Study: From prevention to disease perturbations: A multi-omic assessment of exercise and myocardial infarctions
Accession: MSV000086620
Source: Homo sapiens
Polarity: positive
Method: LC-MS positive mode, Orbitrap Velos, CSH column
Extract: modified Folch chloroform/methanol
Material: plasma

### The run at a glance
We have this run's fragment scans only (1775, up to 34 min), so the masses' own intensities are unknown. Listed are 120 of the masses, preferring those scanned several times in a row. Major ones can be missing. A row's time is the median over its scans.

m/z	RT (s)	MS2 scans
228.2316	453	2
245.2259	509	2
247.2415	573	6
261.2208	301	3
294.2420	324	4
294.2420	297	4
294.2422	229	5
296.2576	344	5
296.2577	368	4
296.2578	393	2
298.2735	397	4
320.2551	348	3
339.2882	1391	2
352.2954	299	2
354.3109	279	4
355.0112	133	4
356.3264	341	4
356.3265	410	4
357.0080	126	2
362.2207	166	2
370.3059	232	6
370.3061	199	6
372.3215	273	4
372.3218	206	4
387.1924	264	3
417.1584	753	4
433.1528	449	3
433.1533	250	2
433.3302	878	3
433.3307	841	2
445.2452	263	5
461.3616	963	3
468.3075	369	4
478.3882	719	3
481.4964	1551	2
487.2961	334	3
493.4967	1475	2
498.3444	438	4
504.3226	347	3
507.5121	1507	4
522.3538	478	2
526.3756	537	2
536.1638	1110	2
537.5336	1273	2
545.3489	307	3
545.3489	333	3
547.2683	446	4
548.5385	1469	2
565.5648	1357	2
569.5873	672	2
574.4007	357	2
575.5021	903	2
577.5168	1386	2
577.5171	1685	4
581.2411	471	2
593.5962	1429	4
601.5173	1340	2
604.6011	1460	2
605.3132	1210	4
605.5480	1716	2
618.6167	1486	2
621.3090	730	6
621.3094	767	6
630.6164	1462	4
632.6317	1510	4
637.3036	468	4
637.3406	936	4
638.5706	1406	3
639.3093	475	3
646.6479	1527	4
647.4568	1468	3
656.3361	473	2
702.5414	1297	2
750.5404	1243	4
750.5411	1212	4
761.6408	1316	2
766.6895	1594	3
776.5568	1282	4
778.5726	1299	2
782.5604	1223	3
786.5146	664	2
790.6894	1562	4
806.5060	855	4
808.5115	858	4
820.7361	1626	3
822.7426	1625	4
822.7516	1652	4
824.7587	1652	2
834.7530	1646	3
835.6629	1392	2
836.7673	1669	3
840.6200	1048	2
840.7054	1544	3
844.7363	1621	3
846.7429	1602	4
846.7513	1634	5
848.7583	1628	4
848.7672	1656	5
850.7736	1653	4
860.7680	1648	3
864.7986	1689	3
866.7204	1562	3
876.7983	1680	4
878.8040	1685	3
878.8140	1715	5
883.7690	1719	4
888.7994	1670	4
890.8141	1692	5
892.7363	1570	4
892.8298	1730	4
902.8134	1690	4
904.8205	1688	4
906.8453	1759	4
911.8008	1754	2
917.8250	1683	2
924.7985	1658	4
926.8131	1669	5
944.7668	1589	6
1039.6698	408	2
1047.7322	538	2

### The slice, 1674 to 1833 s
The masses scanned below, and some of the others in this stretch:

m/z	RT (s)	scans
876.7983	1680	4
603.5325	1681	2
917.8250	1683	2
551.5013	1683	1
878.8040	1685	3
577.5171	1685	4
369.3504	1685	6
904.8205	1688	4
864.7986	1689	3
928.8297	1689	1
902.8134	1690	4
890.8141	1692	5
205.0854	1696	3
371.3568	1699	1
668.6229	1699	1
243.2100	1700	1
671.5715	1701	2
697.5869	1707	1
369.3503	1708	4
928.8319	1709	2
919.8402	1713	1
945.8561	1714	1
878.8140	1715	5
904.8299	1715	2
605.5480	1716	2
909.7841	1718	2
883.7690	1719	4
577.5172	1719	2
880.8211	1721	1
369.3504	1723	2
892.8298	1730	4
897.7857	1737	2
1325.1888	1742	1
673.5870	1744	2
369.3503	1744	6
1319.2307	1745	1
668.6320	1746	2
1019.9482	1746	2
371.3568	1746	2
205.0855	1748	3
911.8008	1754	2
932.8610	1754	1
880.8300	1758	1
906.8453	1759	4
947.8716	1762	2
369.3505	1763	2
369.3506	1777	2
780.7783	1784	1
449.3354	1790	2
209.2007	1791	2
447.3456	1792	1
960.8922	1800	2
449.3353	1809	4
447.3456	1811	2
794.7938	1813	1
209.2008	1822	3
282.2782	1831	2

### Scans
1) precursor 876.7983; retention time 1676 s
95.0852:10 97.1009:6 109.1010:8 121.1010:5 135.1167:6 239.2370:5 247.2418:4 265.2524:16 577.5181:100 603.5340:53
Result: Level 3: TG 52:2 | C55H102O6 | [M+NH4]+.
Peak assignments: m/z 95.0852 C7H11+; m/z 97.1009 C7H13+; m/z 109.1010 C8H13+; m/z 121.1010 C9H13+; m/z 135.1167 C10H15+; m/z 239.2370 C16H31O+; m/z 247.2418 C18H31+; m/z 265.2524 C18H33O+; m/z 577.5181 C37H69O4+; m/z 603.5340 C39H71O4+

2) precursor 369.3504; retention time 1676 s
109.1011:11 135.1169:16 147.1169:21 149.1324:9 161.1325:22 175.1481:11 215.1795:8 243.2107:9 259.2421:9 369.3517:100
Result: The ion is C27H45+. Likely class: Steroids and steroid derivatives.
Peak assignments: m/z 109.1011 C8H13+; m/z 135.1169 C10H15+; m/z 147.1169 C11H15+; m/z 149.1324 C11H17+; m/z 161.1325 C12H17+; m/z 175.1481 C13H19+; m/z 215.1795 C16H23+; m/z 243.2107 C18H27+; m/z 259.2421 C19H31+; m/z 369.3517 C27H45+ precursor

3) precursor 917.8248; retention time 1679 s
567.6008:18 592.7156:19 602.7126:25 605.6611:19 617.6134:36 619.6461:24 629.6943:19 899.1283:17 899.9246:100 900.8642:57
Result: Tentative composition C57H109N2O6+. A better scan would help confirm this.

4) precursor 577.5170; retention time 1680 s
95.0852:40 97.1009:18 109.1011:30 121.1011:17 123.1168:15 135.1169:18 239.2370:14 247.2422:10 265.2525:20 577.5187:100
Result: The ion is C37H69O4+. Likely class: Glycerolipids.
Peak assignments: m/z 95.0852 C7H11+; m/z 97.1009 C7H13+; m/z 109.1011 C8H13+; m/z 121.1011 C9H13+; m/z 123.1168 C9H15+; m/z 135.1169 C10H15+; m/z 239.2370 C16H31O+; m/z 247.2422 C18H31+; m/z 265.2525 C18H33O+; m/z 577.5187 C37H69O4+ precursor

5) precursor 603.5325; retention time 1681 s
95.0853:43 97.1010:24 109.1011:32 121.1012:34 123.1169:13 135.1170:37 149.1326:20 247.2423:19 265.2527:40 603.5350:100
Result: The ion is C39H71O4+. Likely class: Glycerolipids.
Peak assignments: m/z 95.0853 C7H11+; m/z 97.1010 C7H13+; m/z 109.1011 C8H13+; m/z 121.1012 C9H13+; m/z 123.1169 C9H15+; m/z 135.1170 C10H15+; m/z 149.1326 C11H17+; m/z 247.2423 C18H31+; m/z 265.2527 C18H33O+; m/z 603.5350 C39H71O4+ precursor

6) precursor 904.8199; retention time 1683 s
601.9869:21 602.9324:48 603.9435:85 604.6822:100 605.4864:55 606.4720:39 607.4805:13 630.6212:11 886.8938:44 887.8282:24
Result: Tentative composition C57H108NO6+. The selected precursor is its M+2 isotope peak.

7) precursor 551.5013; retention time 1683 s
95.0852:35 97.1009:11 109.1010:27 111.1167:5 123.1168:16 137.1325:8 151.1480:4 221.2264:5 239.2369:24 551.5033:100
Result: The ion is C35H67O4+. Likely class: Glycerolipids.
Peak assignments: m/z 95.0852 C7H11+; m/z 97.1009 C7H13+; m/z 109.1010 C8H13+; m/z 111.1167 C8H15+; m/z 123.1168 C9H15+; m/z 137.1325 C10H17+; m/z 151.1480 C11H19+; m/z 221.2264 C16H29+; m/z 239.2369 C16H31O+; m/z 551.5033 C35H67O4+ precursor

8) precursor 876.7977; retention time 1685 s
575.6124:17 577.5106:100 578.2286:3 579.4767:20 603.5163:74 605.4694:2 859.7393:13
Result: Tentative composition C55H106NO6+.

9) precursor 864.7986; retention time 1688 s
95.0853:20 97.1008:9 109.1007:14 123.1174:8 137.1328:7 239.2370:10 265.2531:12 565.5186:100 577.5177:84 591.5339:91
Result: [M+NH4]+ of TG 51:1, C54H102O6 (rule-based lipid annotation).
Peak assignments: m/z 95.0853 C7H11+; m/z 97.1008 C7H13+; m/z 109.1007 C8H13+; m/z 123.1174 C9H15+; m/z 137.1328 C10H17+; m/z 239.2370 C16H31O+; m/z 265.2531 C18H33O+; m/z 565.5186 C36H69O4+; m/z 577.5177 C37H69O4+; m/z 591.5339 C38H71O4+

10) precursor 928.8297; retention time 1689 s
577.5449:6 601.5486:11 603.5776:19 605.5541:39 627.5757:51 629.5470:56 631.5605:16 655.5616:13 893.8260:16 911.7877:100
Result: The ion is C59H110NO6+. A better scan would help confirm this.

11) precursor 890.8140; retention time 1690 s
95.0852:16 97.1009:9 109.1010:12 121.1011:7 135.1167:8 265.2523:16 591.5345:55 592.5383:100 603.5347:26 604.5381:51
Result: [M+NH4]+ of TG 53:2, C56H104O6 (rule-based lipid annotation).
Peak assignments: m/z 95.0852 C7H11+; m/z 97.1009 C7H13+; m/z 109.1010 C8H13+; m/z 121.1011 C9H13+; m/z 135.1167 C10H15+; m/z 265.2523 C18H33O+; m/z 591.5345 C38H71O4+; m/z 603.5347 C39H71O4+

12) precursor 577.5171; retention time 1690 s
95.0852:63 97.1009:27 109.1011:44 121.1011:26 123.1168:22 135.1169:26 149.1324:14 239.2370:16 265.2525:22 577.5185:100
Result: The ion is C37H69O4+. Likely class: Glycerolipids.
Peak assignments: m/z 95.0852 C7H11+; m/z 97.1009 C7H13+; m/z 109.1011 C8H13+; m/z 121.1011 C9H13+; m/z 123.1168 C9H15+; m/z 135.1169 C10H15+; m/z 149.1324 C11H17+; m/z 239.2370 C16H31O+; m/z 265.2525 C18H33O+; m/z 577.5185 C37H69O4+ precursor

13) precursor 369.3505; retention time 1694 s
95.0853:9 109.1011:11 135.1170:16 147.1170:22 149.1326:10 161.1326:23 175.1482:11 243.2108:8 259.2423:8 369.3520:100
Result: The ion is C27H45+. Likely class: Steroids and steroid derivatives.
Peak assignments: m/z 95.0853 C7H11+; m/z 109.1011 C8H13+; m/z 135.1170 C10H15+; m/z 147.1170 C11H15+; m/z 149.1326 C11H17+; m/z 161.1326 C12H17+; m/z 175.1482 C13H19+; m/z 243.2108 C18H27+; m/z 259.2423 C19H31+; m/z 369.3520 C27H45+ precursor

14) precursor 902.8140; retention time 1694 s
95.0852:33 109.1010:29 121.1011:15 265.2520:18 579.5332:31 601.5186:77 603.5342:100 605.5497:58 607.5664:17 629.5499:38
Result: Level 3: TG 54:3 | C57H104O6 | [M+NH4]+. Sum composition; the individual chains are not resolved.
Peak assignments: m/z 95.0852 C7H11+; m/z 109.1010 C8H13+; m/z 121.1011 C9H13+; m/z 265.2520 C18H33O+; m/z 579.5332 C37H71O4+; m/z 601.5186 C39H69O4+; m/z 603.5342 C39H71O4+; m/z 605.5497 C39H73O4+; m/z 607.5664 C39H75O4+; m/z 629.5499 C41H73O4+

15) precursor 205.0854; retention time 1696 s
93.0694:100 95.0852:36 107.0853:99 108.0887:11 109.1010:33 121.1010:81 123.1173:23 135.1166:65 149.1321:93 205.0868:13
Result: The ion is C12H13O3+.
Peak assignments: m/z 93.0694 C7H9+; m/z 107.0853 C8H11+ loss of C4H2O3; m/z 121.1010 C9H13+ loss of C3O3; m/z 205.0868 C12H13O3+ precursor

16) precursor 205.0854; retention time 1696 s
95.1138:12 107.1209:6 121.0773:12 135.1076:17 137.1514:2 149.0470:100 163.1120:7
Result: The ion is C12H13O3+. A better scan would help confirm this. Much of the strong signal is not assigned to this ion.

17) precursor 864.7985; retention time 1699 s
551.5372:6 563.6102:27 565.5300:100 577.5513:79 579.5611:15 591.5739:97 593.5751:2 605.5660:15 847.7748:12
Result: The ion is C54H106NO6+. A better scan would help confirm this.

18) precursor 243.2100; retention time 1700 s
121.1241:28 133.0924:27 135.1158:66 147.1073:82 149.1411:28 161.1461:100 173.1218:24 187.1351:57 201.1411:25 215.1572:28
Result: The ion is C18H27+. A better scan would help confirm this. Much of the strong signal is not assigned to this ion.

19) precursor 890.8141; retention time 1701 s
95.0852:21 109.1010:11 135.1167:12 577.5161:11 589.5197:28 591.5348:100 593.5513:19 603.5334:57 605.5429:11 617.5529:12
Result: triacylglycerol; TG 53:2; C56H104O6; [M+NH4]+. Sum composition; the individual chains are not resolved.
Peak assignments: m/z 95.0852 C7H11+; m/z 109.1010 C8H13+; m/z 135.1167 C10H15+; m/z 589.5197 C38H69O4+; m/z 591.5348 C38H71O4+; m/z 593.5513 C38H73O4+; m/z 603.5334 C39H71O4+

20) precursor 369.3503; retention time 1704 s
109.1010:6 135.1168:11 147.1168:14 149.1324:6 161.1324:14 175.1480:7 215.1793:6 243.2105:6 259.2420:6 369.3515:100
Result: The ion is C27H45+. Likely class: Steroids and steroid derivatives.
Peak assignments: m/z 109.1010 C8H13+; m/z 135.1168 C10H15+; m/z 147.1168 C11H15+; m/z 149.1324 C11H17+; m/z 161.1324 C12H17+; m/z 175.1480 C13H19+; m/z 215.1793 C16H23+; m/z 243.2105 C18H27+; m/z 259.2420 C19H31+; m/z 369.3515 C27H45+ precursor

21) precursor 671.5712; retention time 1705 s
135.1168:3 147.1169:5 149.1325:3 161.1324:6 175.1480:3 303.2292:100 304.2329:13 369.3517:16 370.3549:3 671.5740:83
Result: Tentatively the lipid CE 18:2 (C45H76O2, [M+Na]+).
Peak assignments: m/z 147.1169 C11H15+; m/z 161.1324 C12H17+; m/z 303.2292 C18H32NaO2+; m/z 369.3517 C27H45+; m/z 671.5740 C45H76NaO2+ precursor

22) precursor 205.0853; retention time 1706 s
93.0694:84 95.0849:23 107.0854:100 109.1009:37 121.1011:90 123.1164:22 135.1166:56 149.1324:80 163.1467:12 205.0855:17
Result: The ion is C12H13O3+.
Peak assignments: m/z 93.0694 C7H9+; m/z 107.0854 C8H11+ loss of C4H2O3; m/z 121.1011 C9H13+ loss of C3O3; m/z 205.0855 C12H13O3+ precursor

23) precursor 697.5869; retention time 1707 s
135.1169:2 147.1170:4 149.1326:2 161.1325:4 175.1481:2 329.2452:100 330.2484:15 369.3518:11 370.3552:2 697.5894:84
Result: Likely formula C47H78O2 ([M+Na]+, ion C47H78NaO2+). Likely class: Steroids and steroid derivatives.
Peak assignments: m/z 147.1170 C11H15+; m/z 161.1325 C12H17+; m/z 329.2452 C20H34NaO2+; m/z 369.3518 C27H45+; m/z 697.5894 C47H78NaO2+ precursor

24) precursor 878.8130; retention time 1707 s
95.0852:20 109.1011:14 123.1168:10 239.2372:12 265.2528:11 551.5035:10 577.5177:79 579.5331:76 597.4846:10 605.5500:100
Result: triacylglycerol; TG 52:1; C55H104O6; [M+NH4]+.
Peak assignments: m/z 95.0852 C7H11+; m/z 109.1011 C8H13+; m/z 123.1168 C9H15+; m/z 239.2372 C16H31O+; m/z 265.2528 C18H33O+; m/z 551.5035 C35H67O4+; m/z 577.5177 C37H69O4+; m/z 579.5331 C37H71O4+; m/z 605.5500 C39H73O4+

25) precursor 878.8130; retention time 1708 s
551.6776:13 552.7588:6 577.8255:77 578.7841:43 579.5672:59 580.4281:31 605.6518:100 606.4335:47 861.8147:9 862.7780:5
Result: Tentative composition C55H108NO6+.

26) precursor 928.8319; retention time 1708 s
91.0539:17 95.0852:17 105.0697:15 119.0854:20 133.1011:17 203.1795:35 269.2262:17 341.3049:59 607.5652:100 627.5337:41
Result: Level 3: TG 56:4 | C59H106O6 | [M+NH4]+.
Peak assignments: m/z 91.0539 C7H7+; m/z 95.0852 C7H11+; m/z 105.0697 C8H9+; m/z 119.0854 C9H11+; m/z 133.1011 C10H13+; m/z 203.1795 C15H23+; m/z 269.2262 C20H29+; m/z 341.3049 C21H41O3+; m/z 607.5652 C39H75O4+; m/z 627.5337 C41H71O4+

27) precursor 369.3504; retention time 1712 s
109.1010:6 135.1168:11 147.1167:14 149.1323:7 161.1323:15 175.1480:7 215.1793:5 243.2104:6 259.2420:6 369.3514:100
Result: The ion is C27H45+. Likely class: Steroids and steroid derivatives.
Peak assignments: m/z 109.1010 C8H13+; m/z 135.1168 C10H15+; m/z 147.1167 C11H15+; m/z 149.1323 C11H17+; m/z 161.1323 C12H17+; m/z 175.1480 C13H19+; m/z 215.1793 C16H23+; m/z 243.2104 C18H27+; m/z 259.2420 C19H31+; m/z 369.3514 C27H45+ precursor

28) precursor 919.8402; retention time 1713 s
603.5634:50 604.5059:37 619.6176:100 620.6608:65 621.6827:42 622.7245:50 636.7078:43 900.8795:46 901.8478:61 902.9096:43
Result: Tentative composition C57H111N2O6+. A better scan would help confirm this.

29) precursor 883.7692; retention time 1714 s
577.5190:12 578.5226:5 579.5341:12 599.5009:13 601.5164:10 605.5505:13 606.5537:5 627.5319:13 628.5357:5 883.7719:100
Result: Appears at about the same time as scan 24, and together they fit one molecule, C55H104O6, as [M+NH4]+ there and [M+Na]+ here. That would make the ion C55H104NaO6+.
Peak assignments: m/z 577.5190 C37H69O4+; m/z 579.5341 C37H71O4+; m/z 599.5009 C37H68NaO4+; m/z 601.5164 C37H70NaO4+; m/z 605.5505 C39H73O4+; m/z 627.5319 C39H72NaO4+; m/z 883.7719 C55H104NaO6+ precursor

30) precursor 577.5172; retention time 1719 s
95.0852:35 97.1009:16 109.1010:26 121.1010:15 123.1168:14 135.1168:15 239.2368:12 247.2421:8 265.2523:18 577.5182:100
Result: The ion is C37H69O4+. Likely class: Glycerolipids.
Peak assignments: m/z 95.0852 C7H11+; m/z 97.1009 C7H13+; m/z 109.1010 C8H13+; m/z 121.1010 C9H13+; m/z 123.1168 C9H15+; m/z 135.1168 C10H15+; m/z 239.2368 C16H31O+; m/z 247.2421 C18H31+; m/z 265.2523 C18H33O+; m/z 577.5182 C37H69O4+ precursor

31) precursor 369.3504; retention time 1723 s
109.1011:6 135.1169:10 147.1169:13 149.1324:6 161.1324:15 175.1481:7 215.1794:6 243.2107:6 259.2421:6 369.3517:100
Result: The ion is C27H45+. Likely class: Steroids and steroid derivatives.
Peak assignments: m/z 109.1011 C8H13+; m/z 135.1169 C10H15+; m/z 147.1169 C11H15+; m/z 149.1324 C11H17+; m/z 161.1324 C12H17+; m/z 175.1481 C13H19+; m/z 215.1794 C16H23+; m/z 243.2107 C18H27+; m/z 259.2421 C19H31+; m/z 369.3517 C27H45+ precursor

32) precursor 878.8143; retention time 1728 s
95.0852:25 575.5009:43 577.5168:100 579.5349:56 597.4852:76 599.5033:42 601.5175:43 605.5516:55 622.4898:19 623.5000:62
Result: triacylglycerol; TG 52:1; C55H104O6; [M+NH4]+.
Peak assignments: m/z 95.0852 C7H11+; m/z 577.5168 C37H69O4+; m/z 579.5349 C37H71O4+; m/z 605.5516 C39H73O4+

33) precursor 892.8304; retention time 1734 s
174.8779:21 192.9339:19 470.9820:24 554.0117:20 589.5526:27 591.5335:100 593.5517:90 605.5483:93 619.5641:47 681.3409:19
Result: Lipid: TG 53:1 (C56H106O6, [M+NH4]+).
Peak assignments: m/z 591.5335 C38H71O4+; m/z 593.5517 C38H73O4+; m/z 605.5483 C39H73O4+; m/z 619.5641 C40H75O4+

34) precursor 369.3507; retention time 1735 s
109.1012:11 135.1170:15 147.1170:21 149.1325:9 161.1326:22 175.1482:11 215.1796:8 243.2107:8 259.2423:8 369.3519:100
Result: The ion is C27H45+. Likely class: Steroids and steroid derivatives.
Peak assignments: m/z 109.1012 C8H13+; m/z 135.1170 C10H15+; m/z 147.1170 C11H15+; m/z 149.1325 C11H17+; m/z 161.1326 C12H17+; m/z 175.1482 C13H19+; m/z 215.1796 C16H23+; m/z 243.2107 C18H27+; m/z 259.2423 C19H31+; m/z 369.3519 C27H45+ precursor

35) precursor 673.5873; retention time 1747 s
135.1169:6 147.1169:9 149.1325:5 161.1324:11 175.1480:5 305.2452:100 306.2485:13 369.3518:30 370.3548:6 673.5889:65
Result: Likely formula C45H78O2 ([M+Na]+, ion C45H78NaO2+). Likely class: Steroids and steroid derivatives.
Peak assignments: m/z 135.1169 C10H15+; m/z 147.1169 C11H15+; m/z 149.1325 C11H17+; m/z 161.1324 C12H17+; m/z 175.1480 C13H19+; m/z 305.2452 C18H34NaO2+; m/z 369.3518 C27H45+; m/z 673.5889 C45H78NaO2+ precursor

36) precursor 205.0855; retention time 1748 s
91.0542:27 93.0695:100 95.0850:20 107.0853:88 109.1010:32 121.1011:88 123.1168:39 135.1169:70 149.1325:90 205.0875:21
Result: The ion is C12H13O3+.
Peak assignments: m/z 91.0542 C7H7+; m/z 93.0695 C7H9+; m/z 107.0853 C8H11+ loss of C4H2O3; m/z 121.1011 C9H13+ loss of C3O3; m/z 205.0875 C12H13O3+ precursor

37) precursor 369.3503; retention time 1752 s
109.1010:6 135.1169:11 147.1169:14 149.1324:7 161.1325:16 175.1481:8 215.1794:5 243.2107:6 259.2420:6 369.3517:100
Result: The ion is C27H45+. Likely class: Steroids and steroid derivatives.
Peak assignments: m/z 109.1010 C8H13+; m/z 135.1169 C10H15+; m/z 147.1169 C11H15+; m/z 149.1324 C11H17+; m/z 161.1325 C12H17+; m/z 175.1481 C13H19+; m/z 215.1794 C16H23+; m/z 243.2107 C18H27+; m/z 259.2420 C19H31+; m/z 369.3517 C27H45+ precursor

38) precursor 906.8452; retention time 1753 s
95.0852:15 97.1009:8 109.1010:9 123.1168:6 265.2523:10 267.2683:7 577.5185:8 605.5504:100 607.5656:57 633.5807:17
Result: triacylglycerol; TG 54:1; C57H108O6; [M+NH4]+.
Peak assignments: m/z 95.0852 C7H11+; m/z 97.1009 C7H13+; m/z 109.1010 C8H13+; m/z 123.1168 C9H15+; m/z 265.2523 C18H33O+; m/z 267.2683 C18H35O+; m/z 577.5185 C37H69O4+; m/z 605.5504 C39H73O4+; m/z 607.5656 C39H75O4+; m/z 633.5807 C41H77O4+

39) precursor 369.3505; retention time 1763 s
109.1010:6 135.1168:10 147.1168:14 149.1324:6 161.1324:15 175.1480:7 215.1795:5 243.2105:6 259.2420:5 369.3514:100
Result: The ion is C27H45+. Likely class: Steroids and steroid derivatives.
Peak assignments: m/z 109.1010 C8H13+; m/z 135.1168 C10H15+; m/z 147.1168 C11H15+; m/z 149.1324 C11H17+; m/z 161.1324 C12H17+; m/z 175.1480 C13H19+; m/z 215.1795 C16H23+; m/z 243.2105 C18H27+; m/z 259.2420 C19H31+; m/z 369.3514 C27H45+ precursor

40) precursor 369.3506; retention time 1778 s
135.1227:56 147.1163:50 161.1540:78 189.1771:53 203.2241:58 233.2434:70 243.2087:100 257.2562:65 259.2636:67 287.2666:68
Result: Tentative composition C27H45+. A better scan would help confirm this. Much of the strong signal is not assigned to this ion.

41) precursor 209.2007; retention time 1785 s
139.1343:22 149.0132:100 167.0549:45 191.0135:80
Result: The ion is C13H25N2+. A better scan would help confirm this. Much of the strong signal is not assigned to this ion.

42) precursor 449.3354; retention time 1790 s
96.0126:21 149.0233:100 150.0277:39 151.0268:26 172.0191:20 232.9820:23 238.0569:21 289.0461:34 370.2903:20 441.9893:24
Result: Tentative composition C26H45N2O4+. A better scan would help confirm this.

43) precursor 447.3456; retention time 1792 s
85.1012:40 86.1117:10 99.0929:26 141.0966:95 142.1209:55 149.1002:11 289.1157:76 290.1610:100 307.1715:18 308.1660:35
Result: Tentative composition C28H47O4+. A better scan would help confirm this. Much of the strong signal is not assigned to this ion.

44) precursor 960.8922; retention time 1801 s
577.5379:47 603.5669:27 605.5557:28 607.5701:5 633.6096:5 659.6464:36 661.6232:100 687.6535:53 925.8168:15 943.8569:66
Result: The ion is C61H118NO6+. A better scan would help confirm this.

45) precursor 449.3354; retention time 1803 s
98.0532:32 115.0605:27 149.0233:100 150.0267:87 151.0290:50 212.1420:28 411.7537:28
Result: Tentative composition C26H45N2O4+. A better scan would help confirm this.

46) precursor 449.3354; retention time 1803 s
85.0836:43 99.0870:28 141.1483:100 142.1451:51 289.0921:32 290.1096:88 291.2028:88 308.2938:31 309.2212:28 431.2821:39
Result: Tentative composition C26H45N2O4+. A better scan would help confirm this. Much of the strong signal is not assigned to this ion.

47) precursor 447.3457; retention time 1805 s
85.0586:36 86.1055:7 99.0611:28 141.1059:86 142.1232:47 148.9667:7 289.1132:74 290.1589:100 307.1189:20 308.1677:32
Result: Tentative composition C28H47O4+. A better scan would help confirm this. Much of the strong signal is not assigned to this ion.

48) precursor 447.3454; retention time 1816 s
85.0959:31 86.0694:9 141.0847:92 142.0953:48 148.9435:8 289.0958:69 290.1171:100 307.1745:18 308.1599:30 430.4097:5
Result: Tentative composition C28H47O4+. A better scan would help confirm this. Much of the strong signal is not assigned to this ion.

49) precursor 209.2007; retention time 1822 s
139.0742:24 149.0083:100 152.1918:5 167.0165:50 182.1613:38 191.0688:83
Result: Likely siloxane background ion. A better scan would help confirm this.

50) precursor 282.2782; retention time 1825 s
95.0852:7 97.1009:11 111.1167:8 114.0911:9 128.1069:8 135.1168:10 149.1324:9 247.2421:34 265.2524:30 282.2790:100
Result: Tentatively the lipid FA 18:1 amide (C18H35NO, [M+H]+).
Peak assignments: m/z 95.0852 C7H11+; m/z 97.1009 C7H13+; m/z 111.1167 C8H15+; m/z 114.0911 C6H12NO+; m/z 128.1069 C7H14NO+; m/z 135.1168 C10H15+; m/z 149.1324 C11H17+; m/z 247.2421 C18H31+ loss of H2O + NH3; m/z 265.2524 C18H33O+ loss of NH3; m/z 282.2790 C18H36NO+ precursor

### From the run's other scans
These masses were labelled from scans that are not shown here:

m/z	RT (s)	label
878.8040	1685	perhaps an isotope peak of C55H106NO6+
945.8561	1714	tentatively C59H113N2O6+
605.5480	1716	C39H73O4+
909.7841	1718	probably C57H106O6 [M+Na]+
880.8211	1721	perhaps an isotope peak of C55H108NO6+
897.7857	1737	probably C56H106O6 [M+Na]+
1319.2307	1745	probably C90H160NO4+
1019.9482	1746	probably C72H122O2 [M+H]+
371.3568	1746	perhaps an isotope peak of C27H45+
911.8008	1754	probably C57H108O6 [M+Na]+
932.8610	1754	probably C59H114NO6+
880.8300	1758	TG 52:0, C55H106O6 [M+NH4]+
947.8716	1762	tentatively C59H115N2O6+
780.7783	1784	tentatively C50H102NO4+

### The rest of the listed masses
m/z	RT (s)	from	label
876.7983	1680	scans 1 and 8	TG 52:2, C55H102O6 [M+NH4]+
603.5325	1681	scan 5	C39H71O4+
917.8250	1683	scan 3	tentatively C57H109N2O6+
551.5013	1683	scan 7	C35H67O4+
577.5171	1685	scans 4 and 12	C37H69O4+
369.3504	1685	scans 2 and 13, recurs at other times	C27H45+ (perhaps background, or a peak's tail)
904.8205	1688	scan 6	perhaps an isotope peak of C57H108NO6+
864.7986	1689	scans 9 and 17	TG 51:1, C54H102O6 [M+NH4]+
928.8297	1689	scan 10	probably C59H110NO6+
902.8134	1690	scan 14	TG 54:3, C57H104O6 [M+NH4]+
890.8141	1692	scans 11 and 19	TG 53:2, C56H104O6 [M+NH4]+
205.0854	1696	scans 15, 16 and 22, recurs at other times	C12H13O3+ (perhaps background, or a peak's tail)
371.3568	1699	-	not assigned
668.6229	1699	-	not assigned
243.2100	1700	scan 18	probably C18H27+ (the spectrum may be mixed)
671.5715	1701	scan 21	tentatively CE 18:2, C45H76O2 [M+Na]+
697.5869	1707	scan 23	probably C47H78O2 [M+Na]+
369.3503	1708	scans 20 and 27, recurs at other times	C27H45+ (perhaps background, or a peak's tail)
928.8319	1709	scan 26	TG 56:4, C59H106O6 [M+NH4]+
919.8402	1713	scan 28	tentatively C57H111N2O6+
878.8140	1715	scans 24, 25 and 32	TG 52:1, C55H104O6 [M+NH4]+
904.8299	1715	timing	probably [M+NH4]+ of the molecule that gives 909.7841 (C57H106O6)
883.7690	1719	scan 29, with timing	probably [M+Na]+ of the molecule that gives 878.8140 (TG 52:1)
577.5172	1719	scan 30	C37H69O4+
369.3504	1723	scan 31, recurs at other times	C27H45+ (perhaps background, or a peak's tail)
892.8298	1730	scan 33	TG 53:1, C56H106O6 [M+NH4]+
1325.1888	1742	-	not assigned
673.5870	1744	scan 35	probably C45H78O2 [M+Na]+
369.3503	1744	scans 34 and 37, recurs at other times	C27H45+ (perhaps background, or a peak's tail)
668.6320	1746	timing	probably [M+NH4]+ of the molecule that gives 673.5870 (C45H78O2)
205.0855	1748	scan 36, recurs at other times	C12H13O3+ (perhaps background, or a peak's tail)
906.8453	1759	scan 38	TG 54:1, C57H108O6 [M+NH4]+
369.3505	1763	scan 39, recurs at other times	C27H45+ (perhaps background, or a peak's tail)
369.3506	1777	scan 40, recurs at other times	tentatively C27H45+ (the spectrum may be mixed) (perhaps background, or a peak's tail)
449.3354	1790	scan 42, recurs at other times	tentatively C26H45N2O4+ (perhaps background, or a peak's tail)
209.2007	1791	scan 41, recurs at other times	probably C13H25N2+ (the spectrum may be mixed) (perhaps background, or a peak's tail)
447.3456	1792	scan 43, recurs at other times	tentatively C28H47O4+ (the spectrum may be mixed) (perhaps background, or a peak's tail)
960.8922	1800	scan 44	probably C61H118NO6+
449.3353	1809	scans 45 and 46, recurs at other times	tentatively C26H45N2O4+ (perhaps background, or a peak's tail)
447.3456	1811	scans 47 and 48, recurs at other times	tentatively C28H47O4+ (the spectrum may be mixed) (perhaps background, or a peak's tail)
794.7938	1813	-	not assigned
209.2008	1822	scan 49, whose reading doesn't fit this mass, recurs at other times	not assigned (perhaps background, or a peak's tail)
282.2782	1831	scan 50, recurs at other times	tentatively FA 18:1 amide, C18H35NO [M+H]+, usually a lab contaminant (perhaps background, or a peak's tail)

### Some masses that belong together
- At 1715 s, 2 masses probably come from one molecule, TG 52:1 (C55H104O6): 878.8140 [M+NH4]+ and 883.7690 [M+Na]+.
- At 1718 s, 2 masses probably come from one molecule, C57H106O6: 909.7841 [M+Na]+ and 904.8299 [M+NH4]+.
- At 1744 s, 2 masses probably come from one molecule, C45H78O2: 673.5870 [M+Na]+ and 668.6320 [M+NH4]+.